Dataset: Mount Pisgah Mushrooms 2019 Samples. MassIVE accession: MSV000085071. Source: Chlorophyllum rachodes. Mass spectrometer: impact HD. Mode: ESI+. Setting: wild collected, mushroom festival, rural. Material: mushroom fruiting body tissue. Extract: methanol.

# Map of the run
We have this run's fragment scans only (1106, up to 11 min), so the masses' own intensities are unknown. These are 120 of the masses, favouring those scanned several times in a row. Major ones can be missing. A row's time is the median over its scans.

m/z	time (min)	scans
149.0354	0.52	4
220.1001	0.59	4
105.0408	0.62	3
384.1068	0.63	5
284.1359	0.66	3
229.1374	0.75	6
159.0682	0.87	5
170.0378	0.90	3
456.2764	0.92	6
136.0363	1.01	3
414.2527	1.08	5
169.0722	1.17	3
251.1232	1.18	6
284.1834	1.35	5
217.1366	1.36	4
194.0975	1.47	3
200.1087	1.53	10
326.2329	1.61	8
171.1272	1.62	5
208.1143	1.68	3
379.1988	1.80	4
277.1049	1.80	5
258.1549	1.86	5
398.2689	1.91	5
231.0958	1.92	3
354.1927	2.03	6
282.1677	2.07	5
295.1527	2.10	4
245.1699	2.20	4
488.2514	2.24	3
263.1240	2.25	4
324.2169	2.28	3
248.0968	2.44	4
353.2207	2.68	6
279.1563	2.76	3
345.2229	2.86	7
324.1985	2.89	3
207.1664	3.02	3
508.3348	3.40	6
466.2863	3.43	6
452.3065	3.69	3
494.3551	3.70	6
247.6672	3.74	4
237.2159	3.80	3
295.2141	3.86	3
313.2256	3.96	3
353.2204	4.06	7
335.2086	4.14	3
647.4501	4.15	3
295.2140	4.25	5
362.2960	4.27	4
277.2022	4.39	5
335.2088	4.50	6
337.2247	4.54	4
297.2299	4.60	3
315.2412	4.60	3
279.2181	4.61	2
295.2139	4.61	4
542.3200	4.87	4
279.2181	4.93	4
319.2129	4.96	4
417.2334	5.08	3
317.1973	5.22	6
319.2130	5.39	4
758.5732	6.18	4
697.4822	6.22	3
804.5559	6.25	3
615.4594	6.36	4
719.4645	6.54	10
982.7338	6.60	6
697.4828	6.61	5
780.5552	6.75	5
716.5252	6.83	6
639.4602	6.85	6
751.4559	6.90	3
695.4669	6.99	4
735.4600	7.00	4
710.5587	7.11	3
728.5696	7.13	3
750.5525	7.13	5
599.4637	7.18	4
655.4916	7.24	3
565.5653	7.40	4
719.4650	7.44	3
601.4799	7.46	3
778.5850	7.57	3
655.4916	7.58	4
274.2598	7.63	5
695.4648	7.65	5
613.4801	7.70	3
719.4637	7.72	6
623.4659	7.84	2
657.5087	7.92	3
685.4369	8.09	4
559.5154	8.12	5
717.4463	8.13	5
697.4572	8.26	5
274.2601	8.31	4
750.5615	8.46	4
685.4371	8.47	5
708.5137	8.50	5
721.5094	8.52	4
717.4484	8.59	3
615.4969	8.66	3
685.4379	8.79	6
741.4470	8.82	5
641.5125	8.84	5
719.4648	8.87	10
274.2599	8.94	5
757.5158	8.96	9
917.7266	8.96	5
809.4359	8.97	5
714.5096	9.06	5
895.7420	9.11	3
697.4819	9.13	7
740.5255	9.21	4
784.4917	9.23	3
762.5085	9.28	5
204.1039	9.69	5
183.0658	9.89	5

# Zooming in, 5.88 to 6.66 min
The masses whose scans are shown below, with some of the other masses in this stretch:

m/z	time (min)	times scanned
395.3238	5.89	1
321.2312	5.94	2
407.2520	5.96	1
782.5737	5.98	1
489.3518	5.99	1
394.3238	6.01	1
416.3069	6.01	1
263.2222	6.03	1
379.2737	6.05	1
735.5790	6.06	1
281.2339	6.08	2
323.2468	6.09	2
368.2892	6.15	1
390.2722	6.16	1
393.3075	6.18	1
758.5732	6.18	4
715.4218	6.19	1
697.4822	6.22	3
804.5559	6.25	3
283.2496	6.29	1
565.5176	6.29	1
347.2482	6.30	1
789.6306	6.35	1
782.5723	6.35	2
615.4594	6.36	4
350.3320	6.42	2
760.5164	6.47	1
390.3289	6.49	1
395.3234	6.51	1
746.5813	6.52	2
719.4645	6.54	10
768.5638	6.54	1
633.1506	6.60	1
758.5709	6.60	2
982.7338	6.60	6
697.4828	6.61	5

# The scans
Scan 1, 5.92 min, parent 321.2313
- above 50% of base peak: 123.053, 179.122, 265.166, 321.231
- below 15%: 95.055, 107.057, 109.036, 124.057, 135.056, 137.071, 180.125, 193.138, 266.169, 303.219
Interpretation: Mass differences fit H2O to 303.219.

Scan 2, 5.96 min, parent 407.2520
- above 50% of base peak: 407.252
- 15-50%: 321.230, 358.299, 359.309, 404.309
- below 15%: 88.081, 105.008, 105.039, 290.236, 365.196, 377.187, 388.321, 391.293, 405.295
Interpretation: Not annotated.

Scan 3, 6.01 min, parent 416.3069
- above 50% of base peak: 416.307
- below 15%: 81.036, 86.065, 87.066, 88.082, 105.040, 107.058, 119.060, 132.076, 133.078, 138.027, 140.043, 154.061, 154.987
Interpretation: Low-mass fragments fit 154.061 C6H8N3O2+, 119.060 C7H7N2+.

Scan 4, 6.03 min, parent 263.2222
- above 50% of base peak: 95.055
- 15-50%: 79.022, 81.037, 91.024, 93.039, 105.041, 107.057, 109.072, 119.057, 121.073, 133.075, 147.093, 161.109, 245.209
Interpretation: Best ion formula, uncertain: C14H31O4+. Possibly formed in the source. Much of the strong signal is not assigned to this ion.

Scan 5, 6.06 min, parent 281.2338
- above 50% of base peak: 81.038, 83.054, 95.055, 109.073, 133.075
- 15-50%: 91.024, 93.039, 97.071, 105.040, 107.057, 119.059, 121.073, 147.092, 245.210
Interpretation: Unassigned.

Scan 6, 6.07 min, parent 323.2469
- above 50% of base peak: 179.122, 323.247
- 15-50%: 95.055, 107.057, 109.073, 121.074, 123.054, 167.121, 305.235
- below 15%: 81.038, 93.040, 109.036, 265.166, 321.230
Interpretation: Mass differences fit H2O to 305.235.

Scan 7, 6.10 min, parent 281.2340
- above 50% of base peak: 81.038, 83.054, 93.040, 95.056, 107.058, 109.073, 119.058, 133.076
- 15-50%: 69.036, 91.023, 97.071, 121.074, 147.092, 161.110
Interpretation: Unassigned.

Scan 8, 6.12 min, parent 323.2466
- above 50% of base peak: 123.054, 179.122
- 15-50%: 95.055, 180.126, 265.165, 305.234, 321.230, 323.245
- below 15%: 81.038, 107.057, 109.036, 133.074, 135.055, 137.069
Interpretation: No confident match or formula.

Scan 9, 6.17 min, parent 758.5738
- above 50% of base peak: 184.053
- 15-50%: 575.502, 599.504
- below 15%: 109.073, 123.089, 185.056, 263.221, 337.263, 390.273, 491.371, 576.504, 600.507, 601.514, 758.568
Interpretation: Best ion formula, uncertain: C42H81NO8P+. This scan alone may not settle the call. (p = 0.59).
Annotated peaks: 758.568 precursor; 599.504 C39H67O4+; 575.502 C37H67O4+; 263.221 C14H31O4+

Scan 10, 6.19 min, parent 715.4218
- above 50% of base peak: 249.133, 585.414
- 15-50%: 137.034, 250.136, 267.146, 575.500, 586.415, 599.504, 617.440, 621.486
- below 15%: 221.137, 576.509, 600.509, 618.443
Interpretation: Best ion formula, uncertain: C37H64O11P+. This ion alone may not settle the call. (p = 0.67).
Annotated peaks: 617.440 C37H61O7+ (loss of H3PO4); 586.415 C36H59O4P+•; 249.133 C11H21O6+

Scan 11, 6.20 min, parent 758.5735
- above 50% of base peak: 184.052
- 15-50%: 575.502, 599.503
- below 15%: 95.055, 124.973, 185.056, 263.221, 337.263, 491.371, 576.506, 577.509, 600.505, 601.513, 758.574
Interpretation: Best ion formula, uncertain: C42H81NO8P+. This scan alone may not settle the call. (p = 0.61).
Annotated peaks: 758.574 precursor; 599.503 C39H67O4+; 575.502 C37H67O4+; 263.221 C14H31O4+

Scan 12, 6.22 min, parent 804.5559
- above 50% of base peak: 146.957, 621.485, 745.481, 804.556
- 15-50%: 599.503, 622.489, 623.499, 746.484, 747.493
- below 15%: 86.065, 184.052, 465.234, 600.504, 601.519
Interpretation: Best ion formula, uncertain: C44H80NNaO8P+. This scan alone may not settle the call. (p = 0.62).
Annotated peaks: 804.556 precursor; 747.493 C41H73NaO8P+ (loss of C3H7N); 745.481 C41H71NaO8P+ (loss of C3H9N)

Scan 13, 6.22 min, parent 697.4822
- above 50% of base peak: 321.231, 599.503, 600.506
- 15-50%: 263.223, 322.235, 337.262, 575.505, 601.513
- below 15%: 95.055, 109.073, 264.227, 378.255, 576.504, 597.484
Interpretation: Likely formula C39H69O8P ([M+H]+, ion C39H70O8P+).

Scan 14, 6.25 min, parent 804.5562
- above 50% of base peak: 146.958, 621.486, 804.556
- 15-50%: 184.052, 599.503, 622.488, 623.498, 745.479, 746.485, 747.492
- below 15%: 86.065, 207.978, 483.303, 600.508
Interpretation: Best ion formula, uncertain: C44H80NNaO8P+. This scan alone may not settle the call. (p = 0.68).
Annotated peaks: 804.556 precursor; 747.492 C41H73NaO8P+ (loss of C3H7N); 745.479 C41H71NaO8P+ (loss of C3H9N); 207.978 C6H4NNaO4P+

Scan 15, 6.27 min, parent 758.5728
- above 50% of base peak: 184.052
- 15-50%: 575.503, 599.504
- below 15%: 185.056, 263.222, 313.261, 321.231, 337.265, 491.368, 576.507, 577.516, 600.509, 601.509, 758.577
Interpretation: Best ion formula, uncertain: C42H81NO8P+. This scan alone may not settle the call. (p = 0.61).
Annotated peaks: 758.577 precursor; 599.504 C39H67O4+; 575.503 C37H67O4+; 263.222 C14H31O4+

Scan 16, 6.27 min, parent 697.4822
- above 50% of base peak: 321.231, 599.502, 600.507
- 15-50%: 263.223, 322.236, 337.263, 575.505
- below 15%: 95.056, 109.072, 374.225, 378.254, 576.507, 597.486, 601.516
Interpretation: Likely formula C39H69O8P ([M+H]+, ion C39H70O8P+).

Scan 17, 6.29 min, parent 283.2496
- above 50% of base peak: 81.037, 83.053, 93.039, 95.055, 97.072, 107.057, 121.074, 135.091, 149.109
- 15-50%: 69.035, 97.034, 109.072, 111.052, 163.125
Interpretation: No annotation.

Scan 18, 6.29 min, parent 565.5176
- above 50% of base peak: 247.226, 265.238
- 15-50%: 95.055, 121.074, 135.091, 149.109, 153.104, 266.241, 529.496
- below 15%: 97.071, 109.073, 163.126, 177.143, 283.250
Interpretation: Mass differences fit 2 H2O to 529.496. Low-mass fragments fit 135.091 C8H11N2+.

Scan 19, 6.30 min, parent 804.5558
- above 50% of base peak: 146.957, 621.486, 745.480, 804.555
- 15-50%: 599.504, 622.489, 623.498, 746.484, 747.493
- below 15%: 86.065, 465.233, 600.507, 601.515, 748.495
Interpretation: Best ion formula, uncertain: C44H80NNaO8P+. This scan alone may not settle the call. (p = 0.69).
Annotated peaks: 804.555 precursor; 747.493 C41H73NaO8P+ (loss of C3H7N); 745.480 C41H71NaO8P+ (loss of C3H9N); 601.515 C37H70NaO4+

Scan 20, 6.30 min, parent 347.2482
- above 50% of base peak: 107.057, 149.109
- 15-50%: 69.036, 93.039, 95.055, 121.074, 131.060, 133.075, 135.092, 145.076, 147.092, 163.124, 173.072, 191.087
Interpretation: Low-mass fragments fit 147.092 C9H11N2+, 145.076 C9H9N2+, 135.092 C8H11N2+, 133.075 C8H9N2+, 131.060 C8H7N2+.

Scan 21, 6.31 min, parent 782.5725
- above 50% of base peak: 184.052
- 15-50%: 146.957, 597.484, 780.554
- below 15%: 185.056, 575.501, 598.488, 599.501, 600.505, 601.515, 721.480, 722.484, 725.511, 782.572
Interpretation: Tentatively the lipid PC 36:4 (C44H80NO8P, [M+H]+). This ion alone may not settle the call. (p = 0.58).
Annotated peaks: 782.572 precursor; 725.511 C41H74O8P+ (loss of C3H7N); 599.501 C39H67O4+; 575.501 C37H67O4+

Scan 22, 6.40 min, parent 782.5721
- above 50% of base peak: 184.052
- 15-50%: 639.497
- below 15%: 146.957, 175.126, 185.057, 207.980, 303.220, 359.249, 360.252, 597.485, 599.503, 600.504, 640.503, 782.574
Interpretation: Best ion formula, uncertain: C44H81NO8P+. (p = 0.68).
Annotated peaks: 782.574 precursor; 599.503 C39H67O4+

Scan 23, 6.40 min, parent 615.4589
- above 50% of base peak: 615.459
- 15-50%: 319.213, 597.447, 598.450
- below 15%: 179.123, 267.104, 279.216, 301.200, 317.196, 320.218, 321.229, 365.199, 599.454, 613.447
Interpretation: Mass differences fit H2O to 597.447.

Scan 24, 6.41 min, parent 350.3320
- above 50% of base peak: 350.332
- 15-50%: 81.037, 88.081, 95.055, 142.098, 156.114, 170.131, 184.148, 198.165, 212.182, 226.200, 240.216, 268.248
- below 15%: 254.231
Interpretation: No annotation.

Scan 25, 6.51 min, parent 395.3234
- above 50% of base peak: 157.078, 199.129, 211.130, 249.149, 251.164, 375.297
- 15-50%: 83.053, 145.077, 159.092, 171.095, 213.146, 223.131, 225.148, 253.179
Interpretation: Low-mass fragments fit 159.092 C10H11N2+. Possible markers: 159.092 (tryptophan immonium).

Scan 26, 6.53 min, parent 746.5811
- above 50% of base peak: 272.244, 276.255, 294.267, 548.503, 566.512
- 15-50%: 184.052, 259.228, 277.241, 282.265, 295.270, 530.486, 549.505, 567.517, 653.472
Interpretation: Tentatively the lipid HexCer 35:1;O4 (C41H79NO10, [M+H]+). (p = 0.51).
Annotated peaks: 566.512 C35H68NO4+; 548.503 C35H66NO3+; 277.241 C18H31NO+•; 276.255 C15H34NO3+; 259.228 C15H31O3+; 184.052 C12H8O2+•

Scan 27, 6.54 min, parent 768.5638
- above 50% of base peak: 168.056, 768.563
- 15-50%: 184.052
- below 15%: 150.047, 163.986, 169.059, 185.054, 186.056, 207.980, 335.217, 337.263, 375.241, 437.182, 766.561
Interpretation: Appears at about the same time as scan 26, and the two masses fit one molecule, C41H79NO10, as [M+H]+ there and [M+Na]+ here. Going by this scan only: Best ion formula, uncertain: C43H78NO10+. This scan alone may not settle the call. (p = 0.72).
Annotated peaks: 768.563 precursor; 184.052 C12H8O2+•; 168.056 C12H8O+•

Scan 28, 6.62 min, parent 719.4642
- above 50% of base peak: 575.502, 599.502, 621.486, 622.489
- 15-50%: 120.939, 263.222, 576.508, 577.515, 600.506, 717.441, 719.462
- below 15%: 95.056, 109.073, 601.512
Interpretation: Best ion formula, uncertain: C39H69NaO8P+. This scan alone may not settle the call.

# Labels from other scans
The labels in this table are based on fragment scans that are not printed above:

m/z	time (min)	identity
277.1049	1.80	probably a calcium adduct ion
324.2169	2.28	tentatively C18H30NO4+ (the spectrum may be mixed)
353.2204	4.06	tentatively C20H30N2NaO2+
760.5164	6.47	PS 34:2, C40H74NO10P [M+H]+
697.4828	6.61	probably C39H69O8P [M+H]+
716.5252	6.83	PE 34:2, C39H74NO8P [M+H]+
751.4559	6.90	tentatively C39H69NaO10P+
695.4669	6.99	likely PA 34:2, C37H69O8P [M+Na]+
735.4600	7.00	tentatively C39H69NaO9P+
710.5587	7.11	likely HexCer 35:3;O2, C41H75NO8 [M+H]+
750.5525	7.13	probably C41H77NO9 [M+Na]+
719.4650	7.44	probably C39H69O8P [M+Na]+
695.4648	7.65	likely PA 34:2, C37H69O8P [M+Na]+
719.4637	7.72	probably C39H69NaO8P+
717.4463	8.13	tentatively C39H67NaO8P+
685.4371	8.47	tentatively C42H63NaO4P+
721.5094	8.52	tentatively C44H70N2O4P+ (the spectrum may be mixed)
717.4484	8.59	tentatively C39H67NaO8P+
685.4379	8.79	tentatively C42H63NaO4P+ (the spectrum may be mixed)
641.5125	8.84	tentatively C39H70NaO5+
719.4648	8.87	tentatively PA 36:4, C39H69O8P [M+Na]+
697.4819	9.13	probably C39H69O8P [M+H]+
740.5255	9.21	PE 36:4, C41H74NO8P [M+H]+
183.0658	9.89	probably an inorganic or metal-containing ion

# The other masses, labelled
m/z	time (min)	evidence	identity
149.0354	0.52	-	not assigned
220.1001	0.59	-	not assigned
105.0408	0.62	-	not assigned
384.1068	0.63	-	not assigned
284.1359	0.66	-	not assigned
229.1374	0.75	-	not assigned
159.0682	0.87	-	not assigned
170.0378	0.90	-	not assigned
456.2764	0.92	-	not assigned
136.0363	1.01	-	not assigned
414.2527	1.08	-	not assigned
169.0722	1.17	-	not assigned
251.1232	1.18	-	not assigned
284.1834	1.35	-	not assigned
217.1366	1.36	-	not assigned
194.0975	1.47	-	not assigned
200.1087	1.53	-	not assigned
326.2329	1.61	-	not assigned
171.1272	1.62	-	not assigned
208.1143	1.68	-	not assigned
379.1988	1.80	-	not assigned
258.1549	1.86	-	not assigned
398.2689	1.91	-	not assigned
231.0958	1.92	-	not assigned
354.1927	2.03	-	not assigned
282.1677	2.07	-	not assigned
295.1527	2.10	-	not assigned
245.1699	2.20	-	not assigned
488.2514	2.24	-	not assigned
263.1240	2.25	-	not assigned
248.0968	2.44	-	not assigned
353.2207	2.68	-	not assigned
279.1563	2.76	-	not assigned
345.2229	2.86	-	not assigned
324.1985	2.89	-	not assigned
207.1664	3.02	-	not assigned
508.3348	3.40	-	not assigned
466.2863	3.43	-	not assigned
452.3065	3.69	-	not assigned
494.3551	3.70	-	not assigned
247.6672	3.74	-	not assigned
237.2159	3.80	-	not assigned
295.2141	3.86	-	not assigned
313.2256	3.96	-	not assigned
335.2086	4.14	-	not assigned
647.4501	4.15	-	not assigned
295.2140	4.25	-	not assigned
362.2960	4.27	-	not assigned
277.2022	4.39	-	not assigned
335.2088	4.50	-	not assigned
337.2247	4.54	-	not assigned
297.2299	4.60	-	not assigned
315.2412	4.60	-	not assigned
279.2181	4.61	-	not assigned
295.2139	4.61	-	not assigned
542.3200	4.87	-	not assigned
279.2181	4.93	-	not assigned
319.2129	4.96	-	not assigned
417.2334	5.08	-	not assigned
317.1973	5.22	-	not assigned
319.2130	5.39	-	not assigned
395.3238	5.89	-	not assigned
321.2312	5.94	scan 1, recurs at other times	not assigned (perhaps background, or a peak's tail)
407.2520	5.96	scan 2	not assigned
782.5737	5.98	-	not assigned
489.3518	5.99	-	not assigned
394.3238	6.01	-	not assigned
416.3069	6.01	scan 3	not assigned
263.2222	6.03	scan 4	tentatively C14H31O4+ (the spectrum may be mixed)
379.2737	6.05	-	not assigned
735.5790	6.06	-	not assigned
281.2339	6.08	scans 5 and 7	not assigned
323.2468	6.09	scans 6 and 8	not assigned
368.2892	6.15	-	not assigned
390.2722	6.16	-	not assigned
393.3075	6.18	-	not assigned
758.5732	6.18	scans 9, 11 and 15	tentatively C42H81NO8P+
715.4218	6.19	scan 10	tentatively C37H64O11P+
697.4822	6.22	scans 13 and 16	probably C39H69O8P [M+H]+
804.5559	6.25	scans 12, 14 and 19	tentatively C44H80NNaO8P+
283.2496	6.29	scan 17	not assigned
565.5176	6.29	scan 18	not assigned
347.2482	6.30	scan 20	not assigned
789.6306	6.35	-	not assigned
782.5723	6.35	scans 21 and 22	tentatively PC 36:4, C44H80NO8P [M+H]+
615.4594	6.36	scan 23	not assigned
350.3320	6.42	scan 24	not assigned
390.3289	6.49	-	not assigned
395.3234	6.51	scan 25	not assigned
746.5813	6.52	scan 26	tentatively HexCer 35:1;O4, C41H79NO10 [M+H]+
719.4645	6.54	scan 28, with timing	probably [M+Na]+ of the molecule that gives 697.4828 (C39H69O8P)
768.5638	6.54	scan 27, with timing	tentatively C43H78NO10+, though it may just be [M+Na]+ of the molecule that gives 746.5813 (tentatively HexCer 35:1;O4)
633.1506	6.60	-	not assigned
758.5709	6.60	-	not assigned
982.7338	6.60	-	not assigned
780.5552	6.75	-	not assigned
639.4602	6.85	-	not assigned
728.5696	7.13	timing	probably [M+H]+ of the molecule that gives 750.5525 (C41H77NO9)
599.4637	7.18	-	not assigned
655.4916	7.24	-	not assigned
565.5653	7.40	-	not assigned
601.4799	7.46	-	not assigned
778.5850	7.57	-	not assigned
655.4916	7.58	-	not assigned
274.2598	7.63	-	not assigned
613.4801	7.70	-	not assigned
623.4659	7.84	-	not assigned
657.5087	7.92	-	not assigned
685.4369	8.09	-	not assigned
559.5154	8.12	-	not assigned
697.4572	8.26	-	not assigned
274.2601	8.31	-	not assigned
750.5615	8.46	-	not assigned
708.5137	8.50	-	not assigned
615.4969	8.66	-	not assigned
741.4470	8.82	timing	probably [M+2Na-H]+ of the molecule that gives 719.4648 (tentatively PA 36:4)
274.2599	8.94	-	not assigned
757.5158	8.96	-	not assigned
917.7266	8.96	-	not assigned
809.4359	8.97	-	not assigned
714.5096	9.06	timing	probably [M+NH4]+ of the molecule that gives 697.4819 (C39H69O8P)
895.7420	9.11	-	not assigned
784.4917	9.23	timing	probably [M+2Na-H]+ of the molecule that gives 740.5255 (PE 36:4)
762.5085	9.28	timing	probably [M+Na]+ of the molecule that gives 740.5255 (PE 36:4)
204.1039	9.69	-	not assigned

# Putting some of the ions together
- At 6.61 min, 2 masses probably come from one molecule, C39H69O8P: 697.4828 [M+H]+ and 719.4645 [M+Na]+.
- At 7.13 min, 2 masses probably come from one molecule, C41H77NO9: 750.5525 [M+Na]+ and 728.5696 [M+H]+.
- At 8.87 min, 2 masses probably come from one molecule, tentatively PA 36:4 (C39H69O8P): 719.4648 [M+Na]+ and 741.4470 [M+2Na-H]+.
- At 9.13 min, 2 masses probably come from one molecule, C39H69O8P: 697.4819 [M+H]+ and 714.5096 [M+NH4]+.
- At 9.21 min, 3 masses probably come from one molecule, PE 36:4 (C41H74NO8P): 740.5255 [M+H]+, 762.5085 [M+Na]+ and 784.4917 [M+2Na-H]+.